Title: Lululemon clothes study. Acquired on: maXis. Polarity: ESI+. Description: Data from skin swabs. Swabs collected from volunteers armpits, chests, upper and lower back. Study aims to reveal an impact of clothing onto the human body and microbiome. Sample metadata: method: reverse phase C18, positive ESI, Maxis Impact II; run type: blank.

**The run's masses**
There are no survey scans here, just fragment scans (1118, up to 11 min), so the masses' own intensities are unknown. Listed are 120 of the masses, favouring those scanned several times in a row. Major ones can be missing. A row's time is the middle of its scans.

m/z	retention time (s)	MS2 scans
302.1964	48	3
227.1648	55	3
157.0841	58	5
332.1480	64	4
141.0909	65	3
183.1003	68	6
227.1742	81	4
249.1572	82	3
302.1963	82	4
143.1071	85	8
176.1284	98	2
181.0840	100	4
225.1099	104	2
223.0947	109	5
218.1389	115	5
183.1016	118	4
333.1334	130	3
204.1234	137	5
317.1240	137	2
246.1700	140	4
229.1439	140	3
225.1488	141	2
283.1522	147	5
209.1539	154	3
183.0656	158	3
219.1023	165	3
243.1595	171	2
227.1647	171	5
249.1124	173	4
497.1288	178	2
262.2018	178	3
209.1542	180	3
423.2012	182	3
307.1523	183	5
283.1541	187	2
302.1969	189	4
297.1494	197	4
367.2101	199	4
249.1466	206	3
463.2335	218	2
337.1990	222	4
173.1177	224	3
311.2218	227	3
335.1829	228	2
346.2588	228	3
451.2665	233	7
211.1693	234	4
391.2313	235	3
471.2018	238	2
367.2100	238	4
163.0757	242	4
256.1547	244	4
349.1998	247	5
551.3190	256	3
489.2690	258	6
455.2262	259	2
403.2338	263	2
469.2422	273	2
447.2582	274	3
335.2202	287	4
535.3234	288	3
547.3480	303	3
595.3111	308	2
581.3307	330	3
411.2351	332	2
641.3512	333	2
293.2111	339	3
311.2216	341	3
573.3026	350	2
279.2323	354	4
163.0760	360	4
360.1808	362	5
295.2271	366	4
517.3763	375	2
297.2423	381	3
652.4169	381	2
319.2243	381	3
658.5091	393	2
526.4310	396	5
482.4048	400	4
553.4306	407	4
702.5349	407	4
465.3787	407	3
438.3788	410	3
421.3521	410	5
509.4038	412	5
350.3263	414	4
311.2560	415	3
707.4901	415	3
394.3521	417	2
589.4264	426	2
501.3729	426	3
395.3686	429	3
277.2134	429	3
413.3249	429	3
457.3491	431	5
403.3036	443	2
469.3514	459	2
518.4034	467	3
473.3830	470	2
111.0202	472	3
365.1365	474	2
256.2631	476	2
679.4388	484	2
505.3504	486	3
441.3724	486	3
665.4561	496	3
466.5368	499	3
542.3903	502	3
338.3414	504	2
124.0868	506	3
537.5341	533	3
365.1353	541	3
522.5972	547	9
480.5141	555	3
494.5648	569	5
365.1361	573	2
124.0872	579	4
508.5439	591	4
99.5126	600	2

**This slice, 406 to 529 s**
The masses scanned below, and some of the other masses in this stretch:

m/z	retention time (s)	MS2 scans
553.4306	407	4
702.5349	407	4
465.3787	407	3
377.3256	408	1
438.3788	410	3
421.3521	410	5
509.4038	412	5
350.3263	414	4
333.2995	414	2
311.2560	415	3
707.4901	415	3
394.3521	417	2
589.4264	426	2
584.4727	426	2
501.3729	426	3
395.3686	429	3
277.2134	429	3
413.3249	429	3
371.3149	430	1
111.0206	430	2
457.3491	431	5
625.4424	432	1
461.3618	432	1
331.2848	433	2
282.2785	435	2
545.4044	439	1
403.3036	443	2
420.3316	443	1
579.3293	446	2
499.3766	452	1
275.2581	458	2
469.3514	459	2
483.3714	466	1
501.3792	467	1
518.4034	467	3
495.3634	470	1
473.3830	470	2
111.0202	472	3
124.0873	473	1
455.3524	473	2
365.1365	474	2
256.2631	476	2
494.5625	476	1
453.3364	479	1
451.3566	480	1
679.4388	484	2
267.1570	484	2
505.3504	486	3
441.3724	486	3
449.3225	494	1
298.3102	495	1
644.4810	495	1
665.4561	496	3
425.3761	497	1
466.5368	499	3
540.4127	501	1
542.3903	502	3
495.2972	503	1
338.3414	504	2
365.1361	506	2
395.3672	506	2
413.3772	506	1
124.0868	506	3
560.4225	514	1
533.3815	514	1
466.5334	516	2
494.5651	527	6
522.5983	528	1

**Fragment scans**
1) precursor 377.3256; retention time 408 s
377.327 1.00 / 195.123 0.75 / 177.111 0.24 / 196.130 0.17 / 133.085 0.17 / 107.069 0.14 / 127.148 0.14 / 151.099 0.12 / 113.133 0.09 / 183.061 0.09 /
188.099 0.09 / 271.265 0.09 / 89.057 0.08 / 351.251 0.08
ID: Likely formula C21H44O5 ([M+H]+, ion C21H45O5+). (p = 0.92). Class: Organooxygen compounds.
Structure candidates for C21H44O5 [M+H]+, most likely first: 0.32 2-[2-[2-(2-tridecoxyethoxy)ethoxy]ethoxy]ethanol, CCCCCCCCCCCCCOCCOCCOCCOCCO | 0.09 2-[2-[2-(2-tridecan-5-yloxyethoxy)ethoxy]ethoxy]ethanol, CCCCCCCCC(CCCC)OCCOCCOCCOCCO | 0.07 2-[2-[2-(2-tridecan-7-yloxyethoxy)ethoxy]ethoxy]ethanol, CCCCCCC(CCCCCC)OCCOCCOCCOCCO | 0.07 2-[2-[2-(2-tridecan-6-yloxyethoxy)ethoxy]ethoxy]ethanol, CCCCCCCC(CCCCC)OCCOCCOCCOCCO | 0.05 1-[2-[2-[2-(2-hexoxyethoxy)ethoxy]ethoxy]ethoxy]heptane, CCCCCCCOCCOCCOCCOCCOCCCCCC | 0.40 not listed

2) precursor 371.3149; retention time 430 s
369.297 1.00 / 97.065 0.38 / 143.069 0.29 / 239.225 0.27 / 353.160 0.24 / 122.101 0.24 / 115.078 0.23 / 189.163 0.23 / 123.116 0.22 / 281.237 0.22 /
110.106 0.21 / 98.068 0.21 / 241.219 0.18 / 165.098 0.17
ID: Best ion formula, uncertain: C22H43O4+. Much of the strong signal is not assigned to this ion.

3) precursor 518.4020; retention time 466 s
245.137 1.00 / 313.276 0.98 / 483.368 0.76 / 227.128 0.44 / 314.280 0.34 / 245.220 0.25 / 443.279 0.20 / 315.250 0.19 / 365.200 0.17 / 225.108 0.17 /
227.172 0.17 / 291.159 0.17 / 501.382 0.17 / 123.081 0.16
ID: Precursor loses H2O + NH3 to 483.368. Best ion formula, uncertain: C28H56NO7+.

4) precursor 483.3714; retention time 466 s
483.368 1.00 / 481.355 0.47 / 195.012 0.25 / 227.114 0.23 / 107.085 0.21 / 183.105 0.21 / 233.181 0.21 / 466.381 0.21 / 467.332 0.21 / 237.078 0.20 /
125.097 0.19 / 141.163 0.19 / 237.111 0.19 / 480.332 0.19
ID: Low-mass fragments fit 141.163 C10H21+.

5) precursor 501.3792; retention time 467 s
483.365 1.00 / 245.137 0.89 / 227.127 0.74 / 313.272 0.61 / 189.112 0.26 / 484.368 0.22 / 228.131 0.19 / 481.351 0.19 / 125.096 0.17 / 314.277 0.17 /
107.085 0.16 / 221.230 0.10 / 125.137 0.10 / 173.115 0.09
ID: Best ion formula, uncertain: C28H53O7+.

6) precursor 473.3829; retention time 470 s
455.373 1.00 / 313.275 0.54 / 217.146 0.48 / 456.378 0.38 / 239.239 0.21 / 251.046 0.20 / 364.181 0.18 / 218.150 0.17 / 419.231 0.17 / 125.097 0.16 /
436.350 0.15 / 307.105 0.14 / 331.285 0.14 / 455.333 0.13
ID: Precursor loses H2O to 455.373. Best ion formula, uncertain: C27H53O6+.

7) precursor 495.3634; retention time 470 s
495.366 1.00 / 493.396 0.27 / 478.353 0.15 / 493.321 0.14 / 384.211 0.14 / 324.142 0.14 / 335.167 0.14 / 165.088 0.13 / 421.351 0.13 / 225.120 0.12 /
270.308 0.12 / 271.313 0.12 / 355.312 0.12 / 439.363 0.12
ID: The ion is C27H52NaO6+. Another ion of the same compound would help confirm this. Much of the strong signal is not assigned to this ion.

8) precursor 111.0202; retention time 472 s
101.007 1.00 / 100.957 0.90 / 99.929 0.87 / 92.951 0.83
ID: Best ion formula, uncertain: C2H8O3P+. A better scan would help confirm this. Much of the strong signal is not assigned to this ion.

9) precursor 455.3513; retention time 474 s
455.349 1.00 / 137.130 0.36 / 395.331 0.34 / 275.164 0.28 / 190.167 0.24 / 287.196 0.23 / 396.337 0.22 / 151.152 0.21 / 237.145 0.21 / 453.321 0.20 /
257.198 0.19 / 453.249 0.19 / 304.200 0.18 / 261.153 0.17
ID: Precursor loses C2H4O2 to 395.331. Best ion formula, uncertain: C30H47O3+. Much of the strong signal is not assigned to this ion.

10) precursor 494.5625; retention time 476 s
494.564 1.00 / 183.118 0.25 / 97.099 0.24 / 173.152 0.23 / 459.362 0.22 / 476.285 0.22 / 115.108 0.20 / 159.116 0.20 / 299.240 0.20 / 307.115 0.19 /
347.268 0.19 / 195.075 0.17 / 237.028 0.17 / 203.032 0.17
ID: Best ion formula, uncertain: C34H72N+. A better scan would help confirm this. Much of the strong signal is not assigned to this ion.

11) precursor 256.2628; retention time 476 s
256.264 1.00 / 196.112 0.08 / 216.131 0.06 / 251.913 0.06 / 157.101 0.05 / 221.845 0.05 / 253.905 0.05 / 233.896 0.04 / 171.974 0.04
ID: Best ion formula, uncertain: C16H34NO+. A better scan would help confirm this.

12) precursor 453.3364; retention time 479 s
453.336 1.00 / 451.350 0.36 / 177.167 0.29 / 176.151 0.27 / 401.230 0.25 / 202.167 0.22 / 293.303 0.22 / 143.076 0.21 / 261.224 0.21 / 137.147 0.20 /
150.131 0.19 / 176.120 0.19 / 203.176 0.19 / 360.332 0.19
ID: Best ion formula, uncertain: C30H45O3+. A better scan would help confirm this. Much of the strong signal is not assigned to this ion.

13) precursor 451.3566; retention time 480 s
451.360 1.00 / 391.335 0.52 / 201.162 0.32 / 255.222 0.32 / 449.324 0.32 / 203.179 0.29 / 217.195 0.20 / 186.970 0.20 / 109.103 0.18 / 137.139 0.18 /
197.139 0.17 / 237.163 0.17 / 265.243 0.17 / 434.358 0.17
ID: Precursor loses C2H4O2 to 391.335. Best ion formula, uncertain: C31H47O2+.

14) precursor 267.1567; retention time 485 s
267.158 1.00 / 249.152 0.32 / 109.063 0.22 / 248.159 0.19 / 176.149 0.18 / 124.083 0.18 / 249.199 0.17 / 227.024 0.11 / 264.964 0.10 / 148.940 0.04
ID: Best ion formula, uncertain: C15H23O4+. A better scan would help confirm this.

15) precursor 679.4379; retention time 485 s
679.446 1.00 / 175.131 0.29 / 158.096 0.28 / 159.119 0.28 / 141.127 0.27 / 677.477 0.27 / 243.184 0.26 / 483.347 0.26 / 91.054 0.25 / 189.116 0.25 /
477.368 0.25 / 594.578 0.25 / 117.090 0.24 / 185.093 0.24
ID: Best ion formula, uncertain: C36H64NaO10+. Another ion of the same compound would help confirm this. Much of the strong signal is not assigned to this ion.

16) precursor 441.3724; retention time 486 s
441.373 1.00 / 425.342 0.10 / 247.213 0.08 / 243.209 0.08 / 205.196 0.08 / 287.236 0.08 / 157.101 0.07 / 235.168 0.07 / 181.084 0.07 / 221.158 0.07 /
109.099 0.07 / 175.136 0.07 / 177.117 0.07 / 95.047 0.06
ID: Best ion formula, uncertain: C30H49O2+.

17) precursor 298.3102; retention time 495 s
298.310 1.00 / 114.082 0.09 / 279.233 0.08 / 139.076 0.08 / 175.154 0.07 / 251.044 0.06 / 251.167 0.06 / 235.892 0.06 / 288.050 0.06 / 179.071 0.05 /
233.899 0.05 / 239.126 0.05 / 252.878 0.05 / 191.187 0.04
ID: Best ion formula, uncertain: C19H40NO+.

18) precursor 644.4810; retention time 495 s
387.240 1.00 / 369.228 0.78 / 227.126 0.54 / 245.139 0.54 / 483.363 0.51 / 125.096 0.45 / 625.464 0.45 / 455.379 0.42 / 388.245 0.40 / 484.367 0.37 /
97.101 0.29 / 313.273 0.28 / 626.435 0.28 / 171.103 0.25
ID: Best ion formula, uncertain: C36H67O9+. The selected precursor is its M+1 isotope peak. (p = 0.53)

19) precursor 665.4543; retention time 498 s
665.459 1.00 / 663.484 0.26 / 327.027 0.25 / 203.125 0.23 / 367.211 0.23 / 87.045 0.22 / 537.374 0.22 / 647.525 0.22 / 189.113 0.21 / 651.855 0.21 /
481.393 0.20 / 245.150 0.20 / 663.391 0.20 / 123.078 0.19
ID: Best ion formula, uncertain: C36H66NaO9+. Another ion of the same compound would help confirm this.

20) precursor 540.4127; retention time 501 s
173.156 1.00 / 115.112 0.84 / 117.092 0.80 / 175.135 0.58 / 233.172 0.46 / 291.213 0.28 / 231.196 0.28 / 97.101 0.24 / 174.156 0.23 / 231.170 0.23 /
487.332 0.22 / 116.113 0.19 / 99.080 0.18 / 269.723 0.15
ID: Low-mass fragments fit 173.156 C10H21O2+, 97.101 C7H13+.

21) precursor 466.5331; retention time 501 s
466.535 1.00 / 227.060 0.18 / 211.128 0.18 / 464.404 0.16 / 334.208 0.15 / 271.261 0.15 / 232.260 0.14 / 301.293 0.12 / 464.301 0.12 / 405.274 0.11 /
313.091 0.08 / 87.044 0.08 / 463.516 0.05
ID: Best ion formula, uncertain: C32H68N+. A better scan would help confirm this.

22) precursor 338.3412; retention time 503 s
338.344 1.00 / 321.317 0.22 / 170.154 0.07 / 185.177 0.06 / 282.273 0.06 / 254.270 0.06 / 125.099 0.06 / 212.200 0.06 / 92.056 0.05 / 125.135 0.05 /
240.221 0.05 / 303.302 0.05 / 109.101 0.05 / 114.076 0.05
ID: Precursor loses NH3 to 321.317, H2O + NH3 to 303.302. Best ion formula, uncertain: C22H44NO+.

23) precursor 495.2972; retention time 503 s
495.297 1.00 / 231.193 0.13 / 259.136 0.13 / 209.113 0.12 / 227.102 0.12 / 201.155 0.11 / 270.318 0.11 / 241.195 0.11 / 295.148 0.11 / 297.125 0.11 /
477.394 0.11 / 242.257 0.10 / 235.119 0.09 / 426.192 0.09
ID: Best ion formula, uncertain: C29H45NaO3P+. Another ion of the same compound would help confirm this.

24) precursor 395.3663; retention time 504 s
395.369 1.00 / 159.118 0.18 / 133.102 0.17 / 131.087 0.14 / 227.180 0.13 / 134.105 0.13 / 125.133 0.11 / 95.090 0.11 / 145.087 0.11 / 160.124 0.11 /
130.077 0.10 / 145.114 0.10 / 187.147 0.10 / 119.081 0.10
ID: Best ion formula, uncertain: C29H47+. A better scan would help confirm this.

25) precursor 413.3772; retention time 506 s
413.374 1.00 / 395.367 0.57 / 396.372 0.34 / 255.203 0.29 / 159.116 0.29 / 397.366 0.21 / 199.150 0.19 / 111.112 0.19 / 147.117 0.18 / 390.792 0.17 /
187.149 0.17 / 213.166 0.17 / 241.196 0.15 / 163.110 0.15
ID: Precursor loses H2O to 395.367. Best ion formula, uncertain: C29H49O+.

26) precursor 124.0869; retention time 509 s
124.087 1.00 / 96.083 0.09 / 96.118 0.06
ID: The ion is C6H10N3+. A better scan would help confirm this.

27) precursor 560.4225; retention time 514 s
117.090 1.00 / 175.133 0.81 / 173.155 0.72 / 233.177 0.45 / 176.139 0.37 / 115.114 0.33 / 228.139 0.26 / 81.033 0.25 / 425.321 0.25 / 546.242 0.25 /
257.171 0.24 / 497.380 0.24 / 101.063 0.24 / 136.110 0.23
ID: Low-mass fragments fit 115.114 C7H15O+.

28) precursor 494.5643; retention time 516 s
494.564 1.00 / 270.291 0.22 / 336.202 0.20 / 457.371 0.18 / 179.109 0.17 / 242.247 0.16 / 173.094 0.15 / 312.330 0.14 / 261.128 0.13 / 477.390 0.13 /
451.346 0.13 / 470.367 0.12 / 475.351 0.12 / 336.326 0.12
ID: Best ion formula, uncertain: C34H72N+. A better scan would help confirm this. Much of the strong signal is not assigned to this ion.

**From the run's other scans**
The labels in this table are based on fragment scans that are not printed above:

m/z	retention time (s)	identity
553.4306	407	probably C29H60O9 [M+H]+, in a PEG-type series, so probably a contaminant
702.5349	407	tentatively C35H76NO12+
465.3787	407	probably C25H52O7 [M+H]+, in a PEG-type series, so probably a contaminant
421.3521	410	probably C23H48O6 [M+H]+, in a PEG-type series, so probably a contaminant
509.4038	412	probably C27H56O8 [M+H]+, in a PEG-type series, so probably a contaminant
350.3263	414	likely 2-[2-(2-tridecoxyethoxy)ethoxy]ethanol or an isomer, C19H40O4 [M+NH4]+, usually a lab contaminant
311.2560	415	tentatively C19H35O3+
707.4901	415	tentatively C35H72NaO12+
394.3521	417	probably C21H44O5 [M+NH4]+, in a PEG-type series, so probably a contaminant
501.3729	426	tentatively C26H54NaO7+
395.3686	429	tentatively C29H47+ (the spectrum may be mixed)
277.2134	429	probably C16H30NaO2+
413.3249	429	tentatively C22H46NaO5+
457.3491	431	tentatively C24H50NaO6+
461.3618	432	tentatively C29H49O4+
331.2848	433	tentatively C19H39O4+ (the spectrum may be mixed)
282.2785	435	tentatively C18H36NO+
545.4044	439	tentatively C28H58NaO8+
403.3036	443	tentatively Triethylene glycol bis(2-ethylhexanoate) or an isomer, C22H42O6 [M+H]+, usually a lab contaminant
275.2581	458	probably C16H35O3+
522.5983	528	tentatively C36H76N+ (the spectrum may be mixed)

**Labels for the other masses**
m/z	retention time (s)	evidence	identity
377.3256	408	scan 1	probably C21H44O5 [M+H]+, in a PEG-type series, so probably a contaminant
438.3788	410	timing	probably [M+NH4]+ of the molecule that gives 421.3521 (C23H48O6), in a PEG-type series, so probably a contaminant
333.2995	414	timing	probably [M+H]+ of the molecule that gives 350.3263 (likely 2-[2-(2-tridecoxyethoxy)ethoxy]ethanol or an isomer), usually a lab contaminant
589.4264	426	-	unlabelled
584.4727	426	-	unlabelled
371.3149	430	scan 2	tentatively C22H43O4+ (the spectrum may be mixed)
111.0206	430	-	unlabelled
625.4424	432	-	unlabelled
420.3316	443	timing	probably [M+NH4]+ of the molecule that gives 403.3036 (tentatively Triethylene glycol bis(2-ethylhexanoate) or an isomer), usually a lab contaminant
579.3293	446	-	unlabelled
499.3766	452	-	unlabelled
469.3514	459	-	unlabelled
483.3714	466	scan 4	unlabelled
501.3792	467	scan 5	tentatively C28H53O7+
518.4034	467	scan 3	tentatively C28H56NO7+
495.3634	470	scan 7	probably C27H52NaO6+ (the spectrum may be mixed)
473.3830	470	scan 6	tentatively C27H53O6+
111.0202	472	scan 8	tentatively C2H8O3P+ (the spectrum may be mixed)
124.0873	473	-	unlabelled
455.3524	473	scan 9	tentatively C30H47O3+ (the spectrum may be mixed)
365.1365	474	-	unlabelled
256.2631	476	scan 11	tentatively C16H34NO+
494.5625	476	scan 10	tentatively C34H72N+ (the spectrum may be mixed)
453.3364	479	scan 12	tentatively C30H45O3+ (the spectrum may be mixed)
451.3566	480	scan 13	tentatively C31H47O2+
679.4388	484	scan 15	tentatively C36H64NaO10+ (the spectrum may be mixed)
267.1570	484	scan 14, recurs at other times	tentatively C15H23O4+ (perhaps background, or a peak's tail)
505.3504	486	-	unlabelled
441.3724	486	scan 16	tentatively C30H49O2+
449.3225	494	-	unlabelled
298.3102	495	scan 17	tentatively C19H40NO+
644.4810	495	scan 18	perhaps an isotope peak of C36H67O9+
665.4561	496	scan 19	tentatively C36H66NaO9+
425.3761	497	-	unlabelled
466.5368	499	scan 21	tentatively C32H68N+
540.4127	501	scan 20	unlabelled
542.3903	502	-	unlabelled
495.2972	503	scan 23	tentatively C29H45NaO3P+
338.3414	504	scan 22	tentatively C22H44NO+
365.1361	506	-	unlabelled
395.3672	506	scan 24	tentatively C29H47+
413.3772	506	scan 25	tentatively C29H49O+
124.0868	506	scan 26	probably C6H10N3+
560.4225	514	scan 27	unlabelled
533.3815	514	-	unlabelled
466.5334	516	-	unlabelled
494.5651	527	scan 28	tentatively C34H72N+ (the spectrum may be mixed)

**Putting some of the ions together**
- At 410 s, 2 masses probably come from one molecule, C23H48O6, in a PEG-type series, so probably a contaminant: 421.3521 [M+H]+ and 438.3788 [M+NH4]+.
- At 414 s, 2 masses probably come from one molecule, likely 2-[2-(2-tridecoxyethoxy)ethoxy]ethanol or an isomer (C19H40O4), usually a lab contaminant: 350.3263 [M+NH4]+ and 333.2995 [M+H]+.
- At 443 s, 2 masses probably come from one molecule, tentatively Triethylene glycol bis(2-ethylhexanoate) or an isomer (C22H42O6), usually a lab contaminant: 403.3036 [M+H]+ and 420.3316 [M+NH4]+.